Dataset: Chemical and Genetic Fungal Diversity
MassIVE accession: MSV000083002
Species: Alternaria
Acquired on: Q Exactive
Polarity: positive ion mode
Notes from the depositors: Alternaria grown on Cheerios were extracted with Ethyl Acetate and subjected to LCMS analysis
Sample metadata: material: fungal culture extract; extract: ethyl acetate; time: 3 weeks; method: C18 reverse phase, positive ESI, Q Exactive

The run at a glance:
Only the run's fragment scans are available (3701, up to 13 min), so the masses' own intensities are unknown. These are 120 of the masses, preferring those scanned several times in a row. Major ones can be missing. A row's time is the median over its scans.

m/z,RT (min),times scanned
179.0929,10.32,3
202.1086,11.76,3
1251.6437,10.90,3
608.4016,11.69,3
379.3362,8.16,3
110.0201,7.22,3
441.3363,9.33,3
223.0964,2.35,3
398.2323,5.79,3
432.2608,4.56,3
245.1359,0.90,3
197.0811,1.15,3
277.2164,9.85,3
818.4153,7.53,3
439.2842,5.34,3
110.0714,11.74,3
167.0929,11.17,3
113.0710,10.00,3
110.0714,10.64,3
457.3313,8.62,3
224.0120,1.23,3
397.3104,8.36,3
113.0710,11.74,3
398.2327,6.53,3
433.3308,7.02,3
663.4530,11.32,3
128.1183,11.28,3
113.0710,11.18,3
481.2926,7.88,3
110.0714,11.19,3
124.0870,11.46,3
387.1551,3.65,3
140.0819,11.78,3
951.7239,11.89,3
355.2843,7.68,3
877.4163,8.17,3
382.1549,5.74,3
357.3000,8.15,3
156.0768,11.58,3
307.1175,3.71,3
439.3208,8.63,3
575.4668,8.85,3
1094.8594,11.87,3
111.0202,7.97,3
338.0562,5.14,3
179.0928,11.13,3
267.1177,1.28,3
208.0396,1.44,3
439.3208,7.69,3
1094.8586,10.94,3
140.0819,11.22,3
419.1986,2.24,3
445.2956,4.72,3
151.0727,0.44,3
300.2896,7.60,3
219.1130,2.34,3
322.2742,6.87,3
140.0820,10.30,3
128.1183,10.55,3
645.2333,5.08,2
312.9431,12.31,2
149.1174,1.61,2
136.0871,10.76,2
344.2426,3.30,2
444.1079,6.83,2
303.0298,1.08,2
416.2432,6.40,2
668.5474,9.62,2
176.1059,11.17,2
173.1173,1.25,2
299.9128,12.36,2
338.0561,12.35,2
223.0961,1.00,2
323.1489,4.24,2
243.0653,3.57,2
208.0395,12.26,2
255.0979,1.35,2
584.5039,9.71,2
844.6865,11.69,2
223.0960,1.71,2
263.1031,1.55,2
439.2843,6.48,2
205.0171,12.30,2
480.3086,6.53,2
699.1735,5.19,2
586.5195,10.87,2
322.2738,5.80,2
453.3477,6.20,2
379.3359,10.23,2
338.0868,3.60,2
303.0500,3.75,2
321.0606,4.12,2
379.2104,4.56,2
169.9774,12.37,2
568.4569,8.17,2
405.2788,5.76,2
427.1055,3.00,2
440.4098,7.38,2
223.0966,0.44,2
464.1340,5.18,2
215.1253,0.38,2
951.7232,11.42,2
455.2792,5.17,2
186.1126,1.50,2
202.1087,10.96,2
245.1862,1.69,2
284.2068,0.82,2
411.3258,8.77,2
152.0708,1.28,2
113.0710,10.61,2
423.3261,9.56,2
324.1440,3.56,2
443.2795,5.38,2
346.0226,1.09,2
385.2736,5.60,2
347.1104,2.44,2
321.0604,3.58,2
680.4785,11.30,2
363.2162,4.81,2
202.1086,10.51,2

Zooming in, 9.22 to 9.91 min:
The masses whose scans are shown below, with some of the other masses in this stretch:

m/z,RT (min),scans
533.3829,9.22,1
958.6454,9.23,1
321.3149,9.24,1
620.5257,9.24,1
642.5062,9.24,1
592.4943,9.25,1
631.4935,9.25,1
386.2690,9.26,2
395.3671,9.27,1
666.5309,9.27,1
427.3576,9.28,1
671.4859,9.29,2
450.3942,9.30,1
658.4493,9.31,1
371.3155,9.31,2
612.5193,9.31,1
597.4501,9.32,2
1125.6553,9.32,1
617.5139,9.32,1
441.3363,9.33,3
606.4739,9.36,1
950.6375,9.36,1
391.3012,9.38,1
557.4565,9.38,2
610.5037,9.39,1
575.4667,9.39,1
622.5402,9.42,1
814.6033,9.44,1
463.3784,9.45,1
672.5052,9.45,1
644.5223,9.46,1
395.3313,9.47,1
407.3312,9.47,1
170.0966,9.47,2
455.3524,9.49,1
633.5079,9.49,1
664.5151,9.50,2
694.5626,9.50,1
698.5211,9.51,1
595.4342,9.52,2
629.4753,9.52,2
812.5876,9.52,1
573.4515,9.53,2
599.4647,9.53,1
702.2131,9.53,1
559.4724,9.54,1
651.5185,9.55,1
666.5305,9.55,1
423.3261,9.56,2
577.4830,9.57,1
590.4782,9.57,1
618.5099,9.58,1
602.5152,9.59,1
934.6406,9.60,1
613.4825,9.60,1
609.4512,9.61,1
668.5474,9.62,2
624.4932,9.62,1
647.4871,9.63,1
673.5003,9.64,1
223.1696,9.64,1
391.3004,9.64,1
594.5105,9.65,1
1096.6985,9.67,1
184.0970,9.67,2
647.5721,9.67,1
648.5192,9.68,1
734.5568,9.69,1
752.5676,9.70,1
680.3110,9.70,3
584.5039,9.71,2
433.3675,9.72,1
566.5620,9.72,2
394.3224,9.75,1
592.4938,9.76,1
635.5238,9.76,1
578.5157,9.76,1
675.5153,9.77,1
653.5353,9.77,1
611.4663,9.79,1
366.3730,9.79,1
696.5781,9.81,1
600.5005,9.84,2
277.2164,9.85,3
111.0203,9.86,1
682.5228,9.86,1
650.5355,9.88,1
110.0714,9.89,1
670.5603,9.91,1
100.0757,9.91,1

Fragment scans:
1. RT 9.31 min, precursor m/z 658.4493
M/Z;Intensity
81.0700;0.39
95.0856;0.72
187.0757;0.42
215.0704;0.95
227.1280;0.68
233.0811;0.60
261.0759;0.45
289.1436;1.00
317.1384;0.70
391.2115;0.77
By mass alone: 95.0856 C7H11+, 81.0700 C6H9+. No confident formula. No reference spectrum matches.

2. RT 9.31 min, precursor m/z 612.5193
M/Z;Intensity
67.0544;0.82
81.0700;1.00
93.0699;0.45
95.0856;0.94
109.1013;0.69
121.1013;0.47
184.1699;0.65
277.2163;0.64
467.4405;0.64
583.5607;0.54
Best ion formula, uncertain: C36H70NO6+. A better scan would help confirm this. Estimated probability 0.86.
Assigned peaks:
277.2163 = C18H29O2+
184.1699 = C11H22NO+
109.1013 = C8H13+
95.0856 = C7H11+
93.0699 = C7H9+
81.0700 = C6H9+
67.0544 = C5H7+

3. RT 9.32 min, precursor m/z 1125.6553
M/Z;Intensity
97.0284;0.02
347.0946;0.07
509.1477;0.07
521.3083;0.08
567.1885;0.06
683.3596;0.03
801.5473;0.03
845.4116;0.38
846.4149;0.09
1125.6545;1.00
By mass alone: 97.0284 C5H5O2+. No confident formula. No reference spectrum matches.

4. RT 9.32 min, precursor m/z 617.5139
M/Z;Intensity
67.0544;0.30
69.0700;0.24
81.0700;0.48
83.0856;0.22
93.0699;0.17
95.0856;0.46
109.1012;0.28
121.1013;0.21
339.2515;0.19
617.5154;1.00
Best ion formula, uncertain: C39H69O5+. Estimated probability 0.70.
Assigned peaks:
617.5154 = precursor
109.1012 = C8H13+
95.0856 = C7H11+
93.0699 = C7H9+
83.0856 = C6H11+
81.0700 = C6H9+
69.0700 = C5H9+
67.0544 = C5H7+

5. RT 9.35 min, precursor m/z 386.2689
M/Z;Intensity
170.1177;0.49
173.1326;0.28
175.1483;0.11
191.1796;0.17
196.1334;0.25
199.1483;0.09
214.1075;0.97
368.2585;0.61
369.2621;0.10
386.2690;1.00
C24H36NO3+; most likely C24H35NO3 as [M+H]+. No structure assigned. Estimated probability 0.92.
Assigned peaks:
386.2690 = precursor
368.2585 = C24H34NO2+ loss of H2O
199.1483 = C15H19+
196.1334 = C11H18NO2+
191.1796 = C14H23+
175.1483 = C13H19+
173.1326 = C13H17+
170.1177 = C9H16NO2+

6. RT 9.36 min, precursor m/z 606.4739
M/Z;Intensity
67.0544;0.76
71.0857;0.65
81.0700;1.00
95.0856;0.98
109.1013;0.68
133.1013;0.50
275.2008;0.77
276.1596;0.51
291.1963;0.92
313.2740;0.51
Best ion formula, uncertain: C36H64NO6+. A better scan would help confirm this. Estimated probability 0.87.
Assigned peaks:
313.2740 = C19H37O3+
291.1963 = C18H27O3+
276.1596 = C16H22NO3+
275.2008 = C18H27O2+
133.1013 = C10H13+
109.1013 = C8H13+
95.0856 = C7H11+
81.0700 = C6H9+
71.0857 = C5H11+
67.0544 = C5H7+

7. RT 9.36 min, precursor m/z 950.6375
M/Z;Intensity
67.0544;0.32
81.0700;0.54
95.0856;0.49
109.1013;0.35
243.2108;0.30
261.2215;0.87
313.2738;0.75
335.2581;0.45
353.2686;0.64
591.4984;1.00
By mass alone: 109.1013 C8H13+, 95.0856 C7H11+, 81.0700 C6H9+, 67.0544 C5H7+. No confident formula. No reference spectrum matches.

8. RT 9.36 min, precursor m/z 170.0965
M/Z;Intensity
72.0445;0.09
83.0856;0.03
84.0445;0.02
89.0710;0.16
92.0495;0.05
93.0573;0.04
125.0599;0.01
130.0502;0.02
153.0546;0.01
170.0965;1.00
Ion formula C12H12N+; adduct and structure open.

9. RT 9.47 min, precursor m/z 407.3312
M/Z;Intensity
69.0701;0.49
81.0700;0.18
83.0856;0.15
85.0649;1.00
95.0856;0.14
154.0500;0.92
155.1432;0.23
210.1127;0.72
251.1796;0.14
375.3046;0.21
Best ion formula, uncertain: C29H43O+. A better scan would help confirm this. Estimated probability 0.80.
Assigned peaks:
375.3046 = C28H39+ loss of CH4O
251.1796 = C19H23+
155.1432 = C10H19O+
95.0856 = C7H11+
85.0649 = C5H9O+
83.0856 = C6H11+
81.0700 = C6H9+
69.0701 = C5H9+

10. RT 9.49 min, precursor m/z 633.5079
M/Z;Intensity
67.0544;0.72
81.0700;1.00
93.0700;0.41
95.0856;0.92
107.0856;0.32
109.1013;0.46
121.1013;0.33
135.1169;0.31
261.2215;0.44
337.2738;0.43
Best ion formula, uncertain: C39H69O6+. Estimated probability 0.79.
Assigned peaks:
337.2738 = C21H37O3+
261.2215 = C18H29O+
135.1169 = C10H15+
109.1013 = C8H13+
107.0856 = C8H11+
95.0856 = C7H11+
93.0700 = C7H9+
81.0700 = C6H9+
67.0544 = C5H7+

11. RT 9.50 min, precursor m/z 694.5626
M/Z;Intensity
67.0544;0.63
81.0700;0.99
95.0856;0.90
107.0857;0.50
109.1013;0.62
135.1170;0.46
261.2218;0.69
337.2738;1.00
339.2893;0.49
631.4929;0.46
Ranked ion formulas (unconfirmed): C41H76NO7+, score 0.86. If right, neutral C41H75NO7, [M+H]+. If C41H76NO7+: assigned product ions: 631.4929 C39H67O6+, 339.2893 C21H39O3+, 337.2738 C21H37O3+, 261.2218 C18H29O+, 135.1170 C10H15+, 109.1013 C8H13+, 107.0857 C8H11+, 95.0856 C7H11+, 81.0700 C6H9+, 67.0544 C5H7+. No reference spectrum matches.

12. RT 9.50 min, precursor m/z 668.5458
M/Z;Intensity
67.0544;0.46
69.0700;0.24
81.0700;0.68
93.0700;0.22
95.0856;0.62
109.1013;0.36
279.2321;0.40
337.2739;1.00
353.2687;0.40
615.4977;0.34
Best ion formula, uncertain: C39H74NO7+.
Assigned peaks:
615.4977 = C39H67O5+ loss of 2 H2O + NH3
353.2687 = C21H37O4+
337.2739 = C21H37O3+
279.2321 = C18H31O2+
109.1013 = C8H13+
95.0856 = C7H11+
93.0700 = C7H9+
81.0700 = C6H9+
69.0700 = C5H9+
67.0544 = C5H7+

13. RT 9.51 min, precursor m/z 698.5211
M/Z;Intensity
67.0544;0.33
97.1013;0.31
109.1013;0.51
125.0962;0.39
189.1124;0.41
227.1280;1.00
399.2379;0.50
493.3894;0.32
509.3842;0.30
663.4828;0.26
Best ion formula, uncertain: C39H72NO9+.
Assigned peaks:
663.4828 = C39H67O8+ loss of H2O + NH3
509.3842 = C30H53O6+
493.3894 = C30H53O5+
399.2379 = C21H35O7+
227.1280 = C12H19O4+
189.1124 = C9H17O4+
125.0962 = C8H13O+
109.1013 = C8H13+
97.1013 = C7H13+
67.0544 = C5H7+

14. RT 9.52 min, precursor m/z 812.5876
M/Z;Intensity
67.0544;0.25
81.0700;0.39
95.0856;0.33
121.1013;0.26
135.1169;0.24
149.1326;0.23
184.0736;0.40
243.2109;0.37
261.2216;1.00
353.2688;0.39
By mass alone: 149.1326 C11H17+, 135.1169 C10H15+, 95.0856 C7H11+, 81.0700 C6H9+, 67.0544 C5H7+. No confident formula. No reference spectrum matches.

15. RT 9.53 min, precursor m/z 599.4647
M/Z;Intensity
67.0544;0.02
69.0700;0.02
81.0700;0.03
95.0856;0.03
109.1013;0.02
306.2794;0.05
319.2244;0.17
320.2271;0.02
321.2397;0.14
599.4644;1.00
Best ion formula, uncertain: C36H64NaO5+.
Assigned peaks:
599.4644 = precursor
321.2397 = C18H34NaO3+
319.2244 = C18H32NaO3+
109.1013 = C8H13+
95.0856 = C7H11+
81.0700 = C6H9+
69.0700 = C5H9+
67.0544 = C5H7+

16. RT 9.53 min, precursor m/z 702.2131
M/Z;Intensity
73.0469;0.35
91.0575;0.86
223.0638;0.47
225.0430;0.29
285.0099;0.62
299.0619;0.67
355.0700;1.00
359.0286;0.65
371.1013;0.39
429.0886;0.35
Reads as siloxane background ion. Estimated probability 0.95.

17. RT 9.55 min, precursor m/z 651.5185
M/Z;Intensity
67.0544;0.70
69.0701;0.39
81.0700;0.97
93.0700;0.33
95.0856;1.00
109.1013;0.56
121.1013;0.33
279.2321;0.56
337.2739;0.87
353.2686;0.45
Best ion formula, uncertain: C39H71O7+.
Assigned peaks:
353.2686 = C21H37O4+
337.2739 = C21H37O3+
279.2321 = C18H31O2+
109.1013 = C8H13+
95.0856 = C7H11+
93.0700 = C7H9+
81.0700 = C6H9+
69.0701 = C5H9+
67.0544 = C5H7+

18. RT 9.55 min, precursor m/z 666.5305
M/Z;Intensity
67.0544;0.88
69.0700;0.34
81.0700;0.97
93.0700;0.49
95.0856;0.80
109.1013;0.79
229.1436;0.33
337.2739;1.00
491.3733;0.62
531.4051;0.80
Best ion formula, uncertain: C39H72NO7+. Another ion of the same compound would help confirm this. Estimated probability 0.53.
Assigned peaks:
491.3733 = C30H51O5+
337.2739 = C21H37O3+
229.1436 = C12H21O4+
109.1013 = C8H13+
95.0856 = C7H11+
93.0700 = C7H9+
81.0700 = C6H9+
69.0700 = C5H9+
67.0544 = C5H7+

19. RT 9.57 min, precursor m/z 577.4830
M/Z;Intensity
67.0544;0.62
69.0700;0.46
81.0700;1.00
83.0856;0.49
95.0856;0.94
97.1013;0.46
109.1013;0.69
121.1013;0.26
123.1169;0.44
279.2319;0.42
Best ion formula, uncertain: C36H65O5+. Estimated probability 0.90. Likely class: Glycerolipids. A better scan would help confirm this.
Assigned peaks:
279.2319 = C18H31O2+
123.1169 = C9H15+
109.1013 = C8H13+
97.1013 = C7H13+
95.0856 = C7H11+
83.0856 = C6H11+
81.0700 = C6H9+
69.0700 = C5H9+
67.0544 = C5H7+

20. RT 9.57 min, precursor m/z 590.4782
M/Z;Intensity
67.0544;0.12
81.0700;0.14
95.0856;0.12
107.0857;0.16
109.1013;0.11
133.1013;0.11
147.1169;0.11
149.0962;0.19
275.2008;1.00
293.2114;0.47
C36H64NO5+; most likely C36H60O5 as [M+NH4]+. No structure assigned. A better scan would help confirm this. Estimated probability 0.83.
Assigned peaks:
293.2114 = C18H29O3+
275.2008 = C18H27O2+
149.0962 = C10H13O+
147.1169 = C11H15+
133.1013 = C10H13+
109.1013 = C8H13+
107.0857 = C8H11+
95.0856 = C7H11+
81.0700 = C6H9+
67.0544 = C5H7+

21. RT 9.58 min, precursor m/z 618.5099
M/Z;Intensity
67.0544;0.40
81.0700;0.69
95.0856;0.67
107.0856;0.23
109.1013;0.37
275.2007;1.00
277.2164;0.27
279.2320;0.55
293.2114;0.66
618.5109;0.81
Best ion formula, uncertain: C38H68NO5+. Another ion of the same compound would help confirm this. Estimated probability 0.66.
Assigned peaks:
618.5109 = precursor
293.2114 = C18H29O3+
279.2320 = C18H31O2+
277.2164 = C18H29O2+
275.2007 = C18H27O2+
109.1013 = C8H13+
107.0856 = C8H11+
95.0856 = C7H11+
81.0700 = C6H9+
67.0544 = C5H7+

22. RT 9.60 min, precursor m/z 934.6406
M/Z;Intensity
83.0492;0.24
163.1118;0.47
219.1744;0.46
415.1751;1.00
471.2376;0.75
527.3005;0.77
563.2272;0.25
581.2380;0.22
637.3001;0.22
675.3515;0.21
Likely CC(C)(C)c1cc(CCC(=O)OCC(CO)(COC(=O)CCc2cc(C(C)(C)C)c(O)c(C(C)(C)C)c2)COC(=O)CCc2cc(C(C)(C)C)c(O)c(C(C)(C)C)c2)cc(C(C)(C)C)c1O (C56H84O10, [M+NH4]+). Estimated probability 0.75.
Assigned peaks:
637.3001 = C36H45O10+
581.2380 = C32H37O10+
527.3005 = C31H43O7+
471.2376 = C27H35O7+
415.1751 = C23H27O7+
219.1744 = C15H23O+ from *Cc1cc(C(C)(C)C)c(O)c(C(C)(C)C)c1
163.1118 = C11H15O+
83.0492 = C5H7O+
Chance of each structure for C56H84O10 [M+NH4]+:
CC(C)(C)c1cc(CCC(=O)OCC(CO)(COC(=O)CCc2cc(C(C)(C)C)c(O)c(C(C)(C)C)c2)COC(=O)CCc2cc(C(C)(C)C)c(O)c(C(C)(C)C)c2)cc(C(C)(C)C)c1O, p=0.75
something else, p=0.25

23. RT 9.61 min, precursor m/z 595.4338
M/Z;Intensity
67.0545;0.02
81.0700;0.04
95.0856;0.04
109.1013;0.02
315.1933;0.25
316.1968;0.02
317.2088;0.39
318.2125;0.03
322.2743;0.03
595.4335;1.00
Comes out with scan 20, and together they fit one molecule, C36H60O5, as [M+NH4]+ there and [M+Na]+ here. That would make the ion C36H60NaO5+.
Assigned peaks:
595.4335 = precursor
317.2088 = C18H30NaO3+
315.1933 = C18H28NaO3+
109.1013 = C8H13+
95.0856 = C7H11+
81.0700 = C6H9+
67.0545 = C5H7+

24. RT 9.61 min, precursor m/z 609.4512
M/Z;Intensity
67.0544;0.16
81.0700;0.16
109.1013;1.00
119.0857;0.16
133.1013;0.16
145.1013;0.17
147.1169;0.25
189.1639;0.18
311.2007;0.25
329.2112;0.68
Ranked ion formulas (unconfirmed): C39H61O5+, score 0.84. If right, neutral C39H60O5, [M+H]+. If C39H61O5+: assigned product ions: 329.2112 C21H29O3+, 311.2007 C21H27O2+, 189.1639 C14H21+, 147.1169 C11H15+, 145.1013 C11H13+, 133.1013 C10H13+, 119.0857 C9H11+, 109.1013 C8H13+, 81.0700 C6H9+, 67.0544 C5H7+. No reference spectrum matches.

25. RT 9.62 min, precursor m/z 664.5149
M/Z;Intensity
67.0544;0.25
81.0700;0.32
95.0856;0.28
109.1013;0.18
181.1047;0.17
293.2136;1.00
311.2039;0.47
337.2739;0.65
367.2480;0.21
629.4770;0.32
Best ion formula, uncertain: C39H70NO7+. A better scan would help confirm this. Estimated probability 0.79.
Assigned peaks:
629.4770 = C39H65O6+ loss of H2O + NH3
367.2480 = C21H35O5+
337.2739 = C21H37O3+
293.2136 = C21H27N+•
109.1013 = C8H13+
95.0856 = C7H11+
81.0700 = C6H9+
67.0544 = C5H7+

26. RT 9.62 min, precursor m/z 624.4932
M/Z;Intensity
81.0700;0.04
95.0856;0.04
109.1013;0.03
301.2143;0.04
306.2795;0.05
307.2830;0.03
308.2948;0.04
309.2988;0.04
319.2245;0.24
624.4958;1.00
By mass alone: 109.1013 C8H13+, 95.0856 C7H11+, 81.0700 C6H9+. No confident formula. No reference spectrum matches.

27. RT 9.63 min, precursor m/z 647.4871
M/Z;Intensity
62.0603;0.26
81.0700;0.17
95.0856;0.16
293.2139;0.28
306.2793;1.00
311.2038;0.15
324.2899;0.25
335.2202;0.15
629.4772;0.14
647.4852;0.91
Precursor loses H2O to 629.4772. By mass alone: 95.0856 C7H11+, 81.0700 C6H9+, 62.0603 C2H8NO+. No confident formula. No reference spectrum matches.

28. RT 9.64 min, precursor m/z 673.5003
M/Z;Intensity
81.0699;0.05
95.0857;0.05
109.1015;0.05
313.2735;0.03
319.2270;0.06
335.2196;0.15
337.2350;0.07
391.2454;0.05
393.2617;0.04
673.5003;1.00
Best ion formula, uncertain: C39H70NaO7+.
Assigned peaks:
673.5003 = precursor
393.2617 = C21H38NaO5+
391.2454 = C21H36NaO5+
337.2350 = C18H34NaO4+
335.2196 = C18H32NaO4+
319.2270 = C20H31O3+
313.2735 = C19H37O3+
109.1015 = C8H13+
95.0857 = C7H11+
81.0699 = C6H9+

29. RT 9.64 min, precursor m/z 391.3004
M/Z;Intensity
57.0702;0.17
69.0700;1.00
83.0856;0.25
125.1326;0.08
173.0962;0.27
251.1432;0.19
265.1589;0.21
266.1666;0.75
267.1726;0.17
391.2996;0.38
Ranked ion formulas (unconfirmed): C28H39O+, score 0.50. If C28H39O+: assigned ions: 265.1589 C19H21O+, 251.1432 C18H19O+, 173.0962 C12H13O+, 125.1326 C9H17+, 83.0856 C6H11+, 69.0700 C5H9+, 57.0702 C4H9+. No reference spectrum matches.

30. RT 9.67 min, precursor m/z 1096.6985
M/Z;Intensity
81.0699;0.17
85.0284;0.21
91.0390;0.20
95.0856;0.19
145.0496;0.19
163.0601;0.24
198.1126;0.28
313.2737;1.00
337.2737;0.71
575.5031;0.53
By mass alone: 163.0601 C6H11O5+, 145.0496 C6H9O4+, 95.0856 C7H11+, 91.0390 C3H7O3+, 85.0284 C4H5O2+, 81.0699 C6H9+. Commonly read as 163.0601 (hexose oxonium), though other structures fit. No confident formula. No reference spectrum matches.

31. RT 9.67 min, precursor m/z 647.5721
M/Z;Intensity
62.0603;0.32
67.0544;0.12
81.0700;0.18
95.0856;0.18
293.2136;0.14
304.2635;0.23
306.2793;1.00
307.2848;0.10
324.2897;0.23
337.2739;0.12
Best ion formula, uncertain: C40H75N2O4+. Another ion of the same compound would help confirm this. Estimated probability 0.67.
Assigned peaks:
337.2739 = C21H37O3+
324.2897 = C20H38NO2+
306.2793 = C20H36NO+
304.2635 = C20H34NO+
293.2136 = C21H27N+•
95.0856 = C7H11+
81.0700 = C6H9+
67.0544 = C5H7+
62.0603 = C2H8NO+

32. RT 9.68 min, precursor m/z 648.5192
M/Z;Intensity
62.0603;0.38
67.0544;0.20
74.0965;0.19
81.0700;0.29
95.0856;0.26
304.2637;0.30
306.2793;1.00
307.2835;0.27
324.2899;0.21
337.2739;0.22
Best ion formula, uncertain: C39H70NO6+. Estimated probability 0.85.
Assigned peaks:
337.2739 = C21H37O3+
324.2899 = C20H38NO2+
306.2793 = C20H36NO+
304.2637 = C20H34NO+
95.0856 = C7H11+
81.0700 = C6H9+
67.0544 = C5H7+

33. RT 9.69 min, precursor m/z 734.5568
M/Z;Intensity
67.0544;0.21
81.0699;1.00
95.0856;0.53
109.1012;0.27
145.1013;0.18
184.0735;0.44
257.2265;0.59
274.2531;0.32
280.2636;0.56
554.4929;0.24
Precursor loses C6H12O6 to 554.4929. Ranked ion formulas (unconfirmed): C43H76NO8+, score 0.89. If right, neutral C43H75NO8, [M+H]+. If C43H76NO8+: fragments: 554.4929 C37H64NO2+, 280.2636 C18H34NO+, 274.2531 C19H32N+, 257.2265 C19H29+, 145.1013 C11H13+, 109.1012 C8H13+, 95.0856 C7H11+, 81.0699 C6H9+, 67.0544 C5H7+. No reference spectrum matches.

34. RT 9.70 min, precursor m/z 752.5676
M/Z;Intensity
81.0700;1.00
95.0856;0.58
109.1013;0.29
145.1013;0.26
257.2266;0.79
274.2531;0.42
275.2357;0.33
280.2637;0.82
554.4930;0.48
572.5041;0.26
Probably HexCer 37:4;O3, C43H77NO9, as [M+H]+. Estimated probability 0.73.
Assigned peaks:
572.5041 = C37H66NO3+
554.4930 = C37H64NO2+
280.2637 = C18H34NO+
274.2531 = C19H32N+
257.2266 = C19H29+
145.1013 = C11H13+
109.1013 = C8H13+
95.0856 = C7H11+
81.0700 = C6H9+

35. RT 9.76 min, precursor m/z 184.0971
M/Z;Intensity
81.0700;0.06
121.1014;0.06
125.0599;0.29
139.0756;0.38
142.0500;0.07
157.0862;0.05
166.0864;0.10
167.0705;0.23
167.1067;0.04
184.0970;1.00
C9H14NO3+; most likely C9H13NO3 as [M+H]+. No structure assigned. Estimated probability 0.91.
Assigned peaks:
184.0970 = precursor
167.0705 = C9H11O3+ loss of NH3
166.0864 = C9H12NO2+ loss of H2O
157.0862 = C8H13O3+ loss of HCN
142.0500 = C6H8NO3+ loss of C3H6
139.0756 = C8H11O2+ loss of CH3NO
125.0599 = C7H9O2+ loss of C2H5NO
81.0700 = C6H9+
Chance of each structure for C9H13NO3 [M+H]+:
3-Aipta, CC(=O)C1=C(O)C(C(C)C)NC1=O, p=0.15
something else, p=0.85

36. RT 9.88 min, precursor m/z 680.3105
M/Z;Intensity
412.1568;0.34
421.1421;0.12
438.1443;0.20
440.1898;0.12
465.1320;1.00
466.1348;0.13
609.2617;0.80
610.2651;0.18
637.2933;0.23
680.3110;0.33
No confident formula. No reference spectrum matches.

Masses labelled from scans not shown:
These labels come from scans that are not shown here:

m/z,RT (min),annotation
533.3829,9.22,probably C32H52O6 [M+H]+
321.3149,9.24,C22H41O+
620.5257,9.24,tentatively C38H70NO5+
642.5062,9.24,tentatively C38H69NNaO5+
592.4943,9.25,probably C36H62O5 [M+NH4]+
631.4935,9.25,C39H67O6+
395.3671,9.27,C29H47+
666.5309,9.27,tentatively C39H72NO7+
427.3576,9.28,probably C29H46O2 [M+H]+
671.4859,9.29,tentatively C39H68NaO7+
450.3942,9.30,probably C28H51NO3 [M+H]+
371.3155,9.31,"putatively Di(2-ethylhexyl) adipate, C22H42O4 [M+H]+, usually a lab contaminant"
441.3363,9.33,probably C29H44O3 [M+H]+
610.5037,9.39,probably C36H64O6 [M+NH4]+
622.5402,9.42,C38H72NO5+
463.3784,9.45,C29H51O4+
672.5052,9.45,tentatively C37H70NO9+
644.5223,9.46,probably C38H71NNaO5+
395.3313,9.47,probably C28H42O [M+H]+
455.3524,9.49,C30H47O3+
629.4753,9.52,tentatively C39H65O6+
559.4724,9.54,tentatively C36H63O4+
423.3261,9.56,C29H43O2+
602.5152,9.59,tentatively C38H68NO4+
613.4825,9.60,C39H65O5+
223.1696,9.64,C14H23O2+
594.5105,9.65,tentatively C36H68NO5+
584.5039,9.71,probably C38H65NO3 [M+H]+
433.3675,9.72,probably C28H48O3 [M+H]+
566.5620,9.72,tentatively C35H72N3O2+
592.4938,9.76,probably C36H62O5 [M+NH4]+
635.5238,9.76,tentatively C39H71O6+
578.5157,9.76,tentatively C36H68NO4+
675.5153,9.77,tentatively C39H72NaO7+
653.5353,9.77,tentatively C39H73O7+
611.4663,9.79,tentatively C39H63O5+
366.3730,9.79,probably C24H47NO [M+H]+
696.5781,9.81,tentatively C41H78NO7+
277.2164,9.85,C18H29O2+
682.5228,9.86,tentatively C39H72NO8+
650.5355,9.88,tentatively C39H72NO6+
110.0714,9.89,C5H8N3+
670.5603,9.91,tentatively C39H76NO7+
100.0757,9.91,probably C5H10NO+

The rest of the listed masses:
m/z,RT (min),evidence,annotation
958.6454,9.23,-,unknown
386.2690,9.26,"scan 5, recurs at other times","probably C24H35NO3 [M+H]+ (perhaps background, or a peak's tail)"
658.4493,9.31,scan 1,unknown
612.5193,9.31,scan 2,tentatively C36H70NO6+
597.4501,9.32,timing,probably [M+Na]+ of the molecule that gives 592.4943 (C36H62O5)
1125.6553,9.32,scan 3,unknown
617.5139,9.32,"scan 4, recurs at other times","tentatively C39H69O5+ (perhaps background, or a peak's tail)"
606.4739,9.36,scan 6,tentatively C36H64NO6+
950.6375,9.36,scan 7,unknown
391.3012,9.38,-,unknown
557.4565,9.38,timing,probably [M+H-2H2O]+ of the molecule that gives 610.5037 (C36H64O6)
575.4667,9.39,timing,probably [M+H-H2O]+ of the molecule that gives 610.5037 (C36H64O6)
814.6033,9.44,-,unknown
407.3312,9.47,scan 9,tentatively C29H43O+
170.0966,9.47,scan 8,probably C12H12N+
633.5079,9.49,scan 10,tentatively C39H69O6+
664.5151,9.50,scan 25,tentatively C39H70NO7+
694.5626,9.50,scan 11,unknown
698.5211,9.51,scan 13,tentatively C39H72NO9+
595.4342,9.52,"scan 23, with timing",probably [M+Na]+ of the molecule that gives 590.4782 (C36H60O5)
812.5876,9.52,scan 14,unknown
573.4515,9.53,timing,probably [M+H]+ of the molecule that gives 590.4782 (C36H60O5)
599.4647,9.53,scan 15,tentatively C36H64NaO5+
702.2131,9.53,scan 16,probably a siloxane background ion
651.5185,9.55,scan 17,tentatively C39H71O7+
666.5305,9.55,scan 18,tentatively C39H72NO7+
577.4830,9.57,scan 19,tentatively C36H65O5+
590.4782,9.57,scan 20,probably C36H60O5 [M+NH4]+
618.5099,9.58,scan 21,tentatively C38H68NO5+
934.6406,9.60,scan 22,"likely CC(C)(C)c1cc(CCC(=O)OCC(CO)(COC(=O)CCc2cc(C(C)(C)C)c(O)c(C(C)(C)C)c2)COC(=O)CCc2cc(C(C)(C)C)c(O)c(C(C)(C)C)c2)cc(C(C)(C)C)c1O, C56H84O10 [M+NH4]+, usually a lab contaminant"
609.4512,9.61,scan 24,unknown
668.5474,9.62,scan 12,tentatively C39H74NO7+
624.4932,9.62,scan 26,unknown
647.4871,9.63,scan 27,unknown
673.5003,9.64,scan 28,tentatively C39H70NaO7+
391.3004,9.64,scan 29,unknown
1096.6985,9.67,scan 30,unknown
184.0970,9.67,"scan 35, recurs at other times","probably C9H13NO3 [M+H]+ (perhaps background, or a peak's tail)"
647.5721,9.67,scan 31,tentatively C40H75N2O4+
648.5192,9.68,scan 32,tentatively C39H70NO6+
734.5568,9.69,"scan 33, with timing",probably [M+H-H2O]+ of the molecule that gives 752.5676 (likely HexCer 37:4;O3)
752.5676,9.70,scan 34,"likely HexCer 37:4;O3, C43H77NO9 [M+H]+"
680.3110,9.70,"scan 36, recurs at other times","unknown (perhaps background, or a peak's tail)"
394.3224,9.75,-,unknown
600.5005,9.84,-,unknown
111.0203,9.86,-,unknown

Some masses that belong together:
- At 9.25 min, 2 masses probably come from one molecule, C36H62O5: 592.4943 [M+NH4]+ and 597.4501 [M+Na]+.
- At 9.39 min, 3 masses probably come from one molecule, C36H64O6: 610.5037 [M+NH4]+, 575.4667 [M+H-H2O]+ and 557.4565 [M+H-2H2O]+.
- At 9.57 min, 3 masses probably come from one molecule, C36H60O5: 590.4782 [M+NH4]+, 573.4515 [M+H]+ and 595.4342 [M+Na]+.
- At 9.70 min, 2 masses probably come from one molecule, likely HexCer 37:4;O3 (C43H77NO9): 752.5676 [M+H]+ and 734.5568 [M+H-H2O]+.